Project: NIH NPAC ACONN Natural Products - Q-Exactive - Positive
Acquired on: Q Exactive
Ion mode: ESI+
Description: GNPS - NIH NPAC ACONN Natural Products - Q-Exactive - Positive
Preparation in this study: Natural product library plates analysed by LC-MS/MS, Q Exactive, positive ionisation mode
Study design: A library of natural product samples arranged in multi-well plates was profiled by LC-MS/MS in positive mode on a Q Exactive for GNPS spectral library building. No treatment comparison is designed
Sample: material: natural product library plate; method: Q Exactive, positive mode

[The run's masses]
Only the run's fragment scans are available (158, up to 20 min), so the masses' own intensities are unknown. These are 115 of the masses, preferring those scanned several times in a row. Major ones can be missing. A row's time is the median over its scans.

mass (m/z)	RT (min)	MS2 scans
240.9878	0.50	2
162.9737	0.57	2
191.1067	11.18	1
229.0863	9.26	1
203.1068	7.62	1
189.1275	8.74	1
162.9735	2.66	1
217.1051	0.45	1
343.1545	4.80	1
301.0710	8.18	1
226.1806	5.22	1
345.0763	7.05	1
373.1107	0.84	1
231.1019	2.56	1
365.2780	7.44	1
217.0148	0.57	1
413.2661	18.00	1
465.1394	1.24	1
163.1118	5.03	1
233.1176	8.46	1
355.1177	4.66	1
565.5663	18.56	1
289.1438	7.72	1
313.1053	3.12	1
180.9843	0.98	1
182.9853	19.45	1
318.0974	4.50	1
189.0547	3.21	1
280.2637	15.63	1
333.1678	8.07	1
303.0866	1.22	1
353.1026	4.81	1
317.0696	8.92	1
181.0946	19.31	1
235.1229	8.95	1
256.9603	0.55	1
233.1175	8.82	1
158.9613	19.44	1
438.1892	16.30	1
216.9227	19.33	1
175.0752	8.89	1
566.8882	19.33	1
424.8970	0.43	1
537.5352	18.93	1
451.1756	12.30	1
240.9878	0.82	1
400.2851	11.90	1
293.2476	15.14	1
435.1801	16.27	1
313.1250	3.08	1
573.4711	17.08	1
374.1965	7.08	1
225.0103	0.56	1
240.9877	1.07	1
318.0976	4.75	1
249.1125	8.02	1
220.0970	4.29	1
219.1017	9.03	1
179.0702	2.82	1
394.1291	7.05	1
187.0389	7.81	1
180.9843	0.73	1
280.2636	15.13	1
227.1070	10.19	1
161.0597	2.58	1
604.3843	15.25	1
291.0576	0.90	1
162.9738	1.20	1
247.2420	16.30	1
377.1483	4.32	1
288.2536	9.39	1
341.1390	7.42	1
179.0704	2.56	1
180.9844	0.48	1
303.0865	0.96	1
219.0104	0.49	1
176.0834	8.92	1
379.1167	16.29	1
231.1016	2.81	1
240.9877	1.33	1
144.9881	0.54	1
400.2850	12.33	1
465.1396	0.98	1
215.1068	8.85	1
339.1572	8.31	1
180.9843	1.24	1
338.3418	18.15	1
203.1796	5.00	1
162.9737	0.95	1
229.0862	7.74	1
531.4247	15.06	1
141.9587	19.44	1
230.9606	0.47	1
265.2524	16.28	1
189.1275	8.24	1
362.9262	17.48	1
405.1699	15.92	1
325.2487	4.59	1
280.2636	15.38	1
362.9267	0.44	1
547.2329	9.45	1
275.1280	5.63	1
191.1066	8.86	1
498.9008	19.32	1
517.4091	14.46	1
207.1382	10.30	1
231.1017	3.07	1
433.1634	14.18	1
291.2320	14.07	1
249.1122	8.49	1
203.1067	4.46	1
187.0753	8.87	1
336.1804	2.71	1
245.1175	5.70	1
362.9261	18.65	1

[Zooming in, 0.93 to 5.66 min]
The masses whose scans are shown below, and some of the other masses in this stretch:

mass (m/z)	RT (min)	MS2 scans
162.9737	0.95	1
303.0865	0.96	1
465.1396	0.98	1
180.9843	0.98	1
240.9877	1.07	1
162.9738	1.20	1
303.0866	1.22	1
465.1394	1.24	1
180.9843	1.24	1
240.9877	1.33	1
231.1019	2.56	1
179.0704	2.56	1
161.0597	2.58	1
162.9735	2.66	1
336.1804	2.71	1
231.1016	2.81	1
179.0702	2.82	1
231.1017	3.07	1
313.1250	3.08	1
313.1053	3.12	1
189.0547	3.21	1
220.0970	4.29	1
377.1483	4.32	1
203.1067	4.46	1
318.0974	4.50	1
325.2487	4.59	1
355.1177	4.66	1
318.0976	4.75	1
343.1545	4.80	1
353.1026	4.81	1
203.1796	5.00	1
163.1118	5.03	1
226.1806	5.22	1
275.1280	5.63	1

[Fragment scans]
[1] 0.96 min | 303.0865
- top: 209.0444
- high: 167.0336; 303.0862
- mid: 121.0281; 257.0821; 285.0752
The ion is C16H15O6+. (p = 1.00).
Fragment ions: m/z 121.0281 C7H5O2+; m/z 167.0336 C8H7O4+; m/z 209.0444 C10H9O5+ (loss of C6H6O); m/z 285.0752 C16H13O5+ (loss of H2O); m/z 303.0862 precursor

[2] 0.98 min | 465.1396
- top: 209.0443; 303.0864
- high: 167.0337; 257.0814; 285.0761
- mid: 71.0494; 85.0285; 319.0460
[M+H]+ of C22H24O11; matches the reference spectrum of COc1cc(O)c2c(=O)cc(C3(O)C=CC(OC4OC(CO)C(O)C(O)C4O)C=C3)oc2c1. No standard was run, so an isomer is possible. Compound class: Organic oxygen compounds / Organooxygen compounds.
Fragment ions: m/z 85.0285 C4H5O2+; m/z 167.0337 C8H7O4+; m/z 209.0443 C10H9O5+; m/z 257.0814 C15H13O4+; m/z 285.0761 C16H13O5+; m/z 303.0864 C16H15O6+; m/z 319.0460 C15H11O8+

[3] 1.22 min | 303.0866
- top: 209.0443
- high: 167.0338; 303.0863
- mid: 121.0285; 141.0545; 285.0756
The ion is C16H15O6+. (p = 1.00).
Fragment ions: m/z 121.0285 C7H5O2+; m/z 141.0545 C7H9O3+; m/z 167.0338 C8H7O4+; m/z 209.0443 C10H9O5+ (loss of C6H6O); m/z 285.0756 C16H13O5+ (loss of H2O); m/z 303.0863 precursor

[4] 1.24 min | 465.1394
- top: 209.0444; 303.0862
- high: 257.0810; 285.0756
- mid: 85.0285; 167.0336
[M+H]+ of C22H24O11; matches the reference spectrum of COc1cc(O)c2c(=O)cc(C3(O)C=CC(OC4OC(CO)C(O)C(O)C4O)C=C3)oc2c1. A positional isomer or stereoisomer could give the same spectrum. Belongs to Organooxygen compounds.
Fragment ions: m/z 85.0285 C4H5O2+; m/z 167.0336 C8H7O4+; m/z 209.0444 C10H9O5+; m/z 257.0810 C15H13O4+; m/z 285.0756 C16H13O5+; m/z 303.0862 C16H15O6+

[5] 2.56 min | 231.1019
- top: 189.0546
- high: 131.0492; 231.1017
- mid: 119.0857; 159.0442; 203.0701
The ion is C14H15O3+. (p = 1.00). Likely class: Coumarins and derivatives.
Fragment ions: m/z 119.0857 C9H11+; m/z 131.0492 C9H7O+; m/z 159.0442 C10H7O2+ (loss of C4H8O); m/z 189.0546 C11H9O3+ (loss of C3H6); m/z 203.0701 C12H11O3+ (loss of C2H4); m/z 231.1017 precursor

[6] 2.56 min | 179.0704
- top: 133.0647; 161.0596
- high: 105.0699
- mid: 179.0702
[M+H]+ of C10H10O3; best candidate, uncertain: 4-Methoxycinnamic acid, COc1ccc(C=CC(=O)O)cc1. (p = 0.67). Likely class: Cinnamic acids and derivatives.
Possible structures for C10H10O3 [M+H]+ (probability): 4-Methoxycinnamic acid, COc1ccc(C=CC(=O)O)cc1, p=0.67; not listed, p=0.33
Fragment ions: m/z 105.0699 C8H9+ (loss of C2H2O3); m/z 133.0647 C9H9O+ (loss of CH2O2); m/z 161.0596 C10H9O2+ (loss of H2O); m/z 179.0702 precursor

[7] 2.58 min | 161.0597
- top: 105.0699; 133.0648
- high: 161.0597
Elutes with scan 6, and the two masses fit one molecule, C10H10O3, as [M+H]+ there and [M+H-H2O]+ here. The ion is then C10H9O2+.
Fragment ions: m/z 105.0699 C8H9+ (loss of C2O2); m/z 133.0648 C9H9O+ (loss of CO); m/z 161.0597 precursor

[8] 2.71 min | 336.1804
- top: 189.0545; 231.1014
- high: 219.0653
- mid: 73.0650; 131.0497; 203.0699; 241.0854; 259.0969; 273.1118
Tentative composition C18H26NO5+. (p = 0.88).
Fragment ions: m/z 73.0650 C4H9O+; m/z 131.0497 C9H7O+; m/z 189.0545 C11H9O3+; m/z 203.0699 C12H11O3+; m/z 219.0653 C12H11O4+; m/z 231.1014 C14H15O3+; m/z 241.0854 C15H13O3+; m/z 259.0969 C15H15O4+; m/z 273.1118 C16H17O4+

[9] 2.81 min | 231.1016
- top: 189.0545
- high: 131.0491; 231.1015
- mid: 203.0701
The ion is C14H15O3+. (p = 1.00). Likely class: Coumarins and derivatives.
Fragment ions: m/z 131.0491 C9H7O+; m/z 189.0545 C11H9O3+ (loss of C3H6); m/z 203.0701 C12H11O3+ (loss of C2H4); m/z 231.1015 precursor

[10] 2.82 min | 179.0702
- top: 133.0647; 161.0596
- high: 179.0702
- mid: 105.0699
Ion C10H11O3+, likely [M+H]+ of C10H10O3; structure open. (p = 0.94).
Possible structures for C10H10O3 [M+H]+ (probability): Mellein, CC1Cc2cccc(O)c2C(=O)O1, p=0.27; Isosclerone, O=C1CCC(O)c2cccc(O)c21, p=0.05; 3-(3-hydroxy-4-methylphenyl)prop-2-enoic acid, Cc1ccc(C=CC(=O)O)cc1O, p=0.04; 3-ethyl-7-hydroxy-3H-2-benzofuran-1-one, CCC1OC(=O)c2c(O)cccc21, p=0.03; not listed, p=0.61
Fragment ions: m/z 105.0699 C8H9+ (loss of C2H2O3); m/z 133.0647 C9H9O+ (loss of CH2O2); m/z 161.0596 C10H9O2+ (loss of H2O); m/z 179.0702 precursor

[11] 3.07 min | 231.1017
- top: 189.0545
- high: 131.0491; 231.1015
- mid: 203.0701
The ion is C14H15O3+. (p = 1.00). Likely class: Coumarins and derivatives.
Fragment ions: m/z 131.0491 C9H7O+; m/z 189.0545 C11H9O3+ (loss of C3H6); m/z 203.0701 C12H11O3+ (loss of C2H4); m/z 231.1015 precursor

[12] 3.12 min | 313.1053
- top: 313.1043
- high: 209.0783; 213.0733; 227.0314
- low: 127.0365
Tentative composition C16H18NaO5+. (p = 0.50).
Fragment ions: m/z 127.0365 C4H8NaO3+; m/z 209.0783 C9H14NaO4+; m/z 213.0733 C8H14NaO5+; m/z 227.0314 C11H8NaO4+ (loss of C5H10O); m/z 313.1043 precursor

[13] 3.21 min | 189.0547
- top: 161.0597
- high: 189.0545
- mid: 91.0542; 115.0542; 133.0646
The ion is C11H9O3+. (p = 1.00).
Fragment ions: m/z 91.0542 C7H7+ (loss of C4H2O3); m/z 115.0542 C9H7+ (loss of C2H2O3); m/z 133.0646 C9H9O+ (loss of C2O2); m/z 161.0597 C10H9O2+ (loss of CO); m/z 189.0545 precursor

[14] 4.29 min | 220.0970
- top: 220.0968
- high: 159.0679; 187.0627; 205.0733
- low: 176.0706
The ion is C12H14NO3+. (p = 1.00).
Fragment ions: m/z 159.0679 C10H9NO+•; m/z 176.0706 C10H10NO2+ (loss of C2H4O); m/z 187.0627 C11H9NO2+•; m/z 205.0733 C11H11NO3+•; m/z 220.0968 precursor

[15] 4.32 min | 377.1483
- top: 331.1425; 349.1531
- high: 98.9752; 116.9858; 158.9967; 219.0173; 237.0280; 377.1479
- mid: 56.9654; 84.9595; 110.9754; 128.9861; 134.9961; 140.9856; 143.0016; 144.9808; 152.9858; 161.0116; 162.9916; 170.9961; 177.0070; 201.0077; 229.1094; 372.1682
Probably not a sample metabolite as such: calcium adduct ion, CaC15H29O8+. (p = 0.68)

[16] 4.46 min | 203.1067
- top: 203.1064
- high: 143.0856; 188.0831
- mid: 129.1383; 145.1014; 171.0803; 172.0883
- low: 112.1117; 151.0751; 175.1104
The ion is C13H15O2+. (p = 1.00).
Fragment ions: m/z 143.0856 C11H11+ (loss of C2H4O2); m/z 145.1014 C11H13+ (loss of C2H2O2); m/z 151.0751 C9H11O2+ (loss of C4H4); m/z 171.0803 C12H11O+ (loss of CH4O); m/z 172.0883 C12H12O+•; m/z 188.0831 C12H12O2+•; m/z 203.1064 precursor

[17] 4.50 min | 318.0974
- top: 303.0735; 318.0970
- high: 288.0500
Ion C16H16NO6+, likely [M+H]+ of C16H15NO6; structure open. (p = 0.74). Likely class: Quinolines and derivatives.
Fragment ions: m/z 288.0500 C14H10NO6+ (loss of C2H6); m/z 303.0735 C15H13NO6+•; m/z 318.0970 precursor

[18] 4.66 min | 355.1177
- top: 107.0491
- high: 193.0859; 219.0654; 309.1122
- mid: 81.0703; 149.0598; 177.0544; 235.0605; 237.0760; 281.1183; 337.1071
Tentatively CC1(C)C=Cc2c(cc(O)c3c2OC(c2ccc(O)cc2)C(O)C3=O)O1 or a related isomer (C20H18O6, [M+H]+). (p = 0.50). Likely class: Flavonoids.
Possible structures for C20H18O6 [M+H]+ (probability): CC1(C)C=Cc2c(cc(O)c3c2OC(c2ccc(O)cc2)C(O)C3=O)O1, p=0.25; Phellodensin A, C=C(C)C1Cc2c(cc(O)c3c2OC(c2ccc(O)cc2)C(O)C3=O)O1, p=0.04; CC1(C)C=Cc2c(cc3c(c2O)C(=O)C(O)C(c2ccc(O)cc2)O3)O1, p=0.04; C=C(C)C1Cc2c(cc3c(c2O)C(=O)C(O)C(c2ccc(O)cc2)O3)O1, p=0.03; not listed, p=0.64
Fragment ions: m/z 81.0703 C6H9+; m/z 107.0491 C7H7O+; m/z 149.0598 C9H9O2+; m/z 177.0544 C10H9O3+; m/z 193.0859 C11H13O3+; m/z 219.0654 C12H11O4+; m/z 235.0605 C12H11O5+; m/z 237.0760 C12H13O5+; m/z 309.1122 C19H17O4+ (loss of CH2O2); m/z 337.1071 C20H17O5+ (loss of H2O)

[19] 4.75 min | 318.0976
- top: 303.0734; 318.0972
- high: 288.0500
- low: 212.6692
Ion C16H16NO6+, likely [M+H]+ of C16H15NO6; structure open. (p = 0.74). Likely class: Quinolines and derivatives.
Fragment ions: m/z 288.0500 C14H10NO6+ (loss of C2H6); m/z 303.0734 C15H13NO6+•; m/z 318.0972 precursor

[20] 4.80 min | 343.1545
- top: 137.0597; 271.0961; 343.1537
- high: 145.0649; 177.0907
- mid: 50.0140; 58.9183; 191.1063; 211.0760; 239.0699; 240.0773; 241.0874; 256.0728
The ion is C20H23O5+. (p = 0.99).
Fragment ions: m/z 137.0597 C8H9O2+; m/z 145.0649 C10H9O+; m/z 177.0907 C11H13O2+; m/z 191.1063 C12H15O2+; m/z 211.0760 C14H11O2+; m/z 239.0699 C15H11O3+; m/z 240.0773 C15H12O3+•; m/z 271.0961 C16H15O4+ (loss of C4H8O); m/z 343.1537 precursor

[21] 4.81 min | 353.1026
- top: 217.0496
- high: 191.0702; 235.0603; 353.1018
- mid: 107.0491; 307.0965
Tentative composition C20H17O6+. (p = 0.77).
Fragment ions: m/z 107.0491 C7H7O+; m/z 191.0702 C11H11O3+; m/z 217.0496 C12H9O4+; m/z 235.0603 C12H11O5+; m/z 307.0965 C19H15O4+ (loss of CH2O2); m/z 353.1018 precursor

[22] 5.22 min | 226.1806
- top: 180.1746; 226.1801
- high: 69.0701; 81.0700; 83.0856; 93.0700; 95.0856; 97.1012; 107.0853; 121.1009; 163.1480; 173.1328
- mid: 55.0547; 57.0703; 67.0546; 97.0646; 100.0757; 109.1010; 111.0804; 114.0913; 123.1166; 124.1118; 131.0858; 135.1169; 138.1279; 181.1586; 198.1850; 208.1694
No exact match. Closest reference: FA 13:1;O2 ([M+H-H2O]+ 227.1642), shifted by -0.9840 (+HN -O). That gives C13H24NO2+. Reads as O replaced by NH (such as acid to amide). The formula is firmer than the structure.
Fragment ions: m/z 55.0547 C4H7+; m/z 57.0703 C4H9+; m/z 67.0546 C5H7+; m/z 69.0701 C5H9+; m/z 81.0700 C6H9+; m/z 83.0856 C6H11+; m/z 93.0700 C7H9+; m/z 95.0856 C7H11+; m/z 97.0646 C6H9O+; m/z 97.1012 C7H13+; m/z 100.0757 C5H10NO+; m/z 107.0853 C8H11+; m/z 109.1010 C8H13+; m/z 111.0804 C7H11O+; m/z 114.0913 C6H12NO+; m/z 121.1009 C9H13+; m/z 123.1166 C9H15+; m/z 124.1118 C8H14N+; m/z 135.1169 C10H15+ (loss of C3H9NO2); m/z 138.1279 C9H16N+ (loss of C4H8O2); m/z 163.1480 C12H19+ (loss of CH5NO2); m/z 180.1746 C12H22N+ (loss of CH2O2); m/z 181.1586 C12H21O+ (loss of CH3NO); m/z 226.1801 precursor

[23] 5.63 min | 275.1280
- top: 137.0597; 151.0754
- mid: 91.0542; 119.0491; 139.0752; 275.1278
Level 3: C16H18O4 | [M+H]+ | COc1cc(O)cc(CCc2ccc(O)c(OC)c2)c1 or isomer. Compound class: Phenylpropanoids and polyketides > Stilbenes.
Fragment ions: m/z 91.0542 C7H7+; m/z 119.0491 C8H7O+; m/z 137.0597 C8H9O2+; m/z 139.0752 C8H11O2+; m/z 151.0754 C9H11O2+; m/z 275.1278 precursor

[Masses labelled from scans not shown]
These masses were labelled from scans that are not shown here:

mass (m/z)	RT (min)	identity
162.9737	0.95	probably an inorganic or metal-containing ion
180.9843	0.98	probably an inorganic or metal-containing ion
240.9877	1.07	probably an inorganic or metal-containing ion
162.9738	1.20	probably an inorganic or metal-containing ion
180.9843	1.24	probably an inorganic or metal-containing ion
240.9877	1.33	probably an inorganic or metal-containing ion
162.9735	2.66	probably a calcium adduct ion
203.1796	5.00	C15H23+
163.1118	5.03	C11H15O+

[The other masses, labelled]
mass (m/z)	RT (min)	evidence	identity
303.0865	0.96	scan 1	C16H15O6+
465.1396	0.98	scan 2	putatively COc1cc(O)c2c(=O)cc(C3(O)C=CC(OC4OC(CO)C(O)C(O)C4O)C=C3)oc2c1 or an isomer, C22H24O11 [M+H]+
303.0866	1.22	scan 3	C16H15O6+
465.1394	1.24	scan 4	putatively COc1cc(O)c2c(=O)cc(C3(O)C=CC(OC4OC(CO)C(O)C(O)C4O)C=C3)oc2c1 or an isomer, C22H24O11 [M+H]+
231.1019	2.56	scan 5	C14H15O3+
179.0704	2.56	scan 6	tentatively 4-Methoxycinnamic acid, C10H10O3 [M+H]+
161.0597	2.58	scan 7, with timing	probably [M+H-H2O]+ of the molecule that gives 179.0704 (tentatively 4-Methoxycinnamic acid)
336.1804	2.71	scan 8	tentatively C18H26NO5+
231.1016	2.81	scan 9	C14H15O3+
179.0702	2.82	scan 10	probably C10H10O3 [M+H]+
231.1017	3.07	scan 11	C14H15O3+
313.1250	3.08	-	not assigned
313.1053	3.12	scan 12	tentatively C16H18NaO5+
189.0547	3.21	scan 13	C11H9O3+
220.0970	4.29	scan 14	C12H14NO3+
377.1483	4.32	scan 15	probably a calcium adduct ion
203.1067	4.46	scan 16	C13H15O2+
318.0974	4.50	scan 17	probably C16H15NO6 [M+H]+
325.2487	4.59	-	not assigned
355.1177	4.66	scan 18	tentatively CC1(C)C=Cc2c(cc(O)c3c2OC(c2ccc(O)cc2)C(O)C3=O)O1 or an isomer, C20H18O6 [M+H]+
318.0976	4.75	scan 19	probably C16H15NO6 [M+H]+
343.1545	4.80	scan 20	C20H23O5+
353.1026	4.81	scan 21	tentatively C20H17O6+
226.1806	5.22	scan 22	C13H24NO2+
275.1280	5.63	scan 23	tentatively COc1cc(O)cc(CCc2ccc(O)c(OC)c2)c1 or an isomer, C16H18O4 [M+H]+

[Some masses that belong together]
- At 2.56 min, 2 masses probably come from one molecule, tentatively 4-Methoxycinnamic acid (C10H10O3): 179.0704 [M+H]+ and 161.0597 [M+H-H2O]+.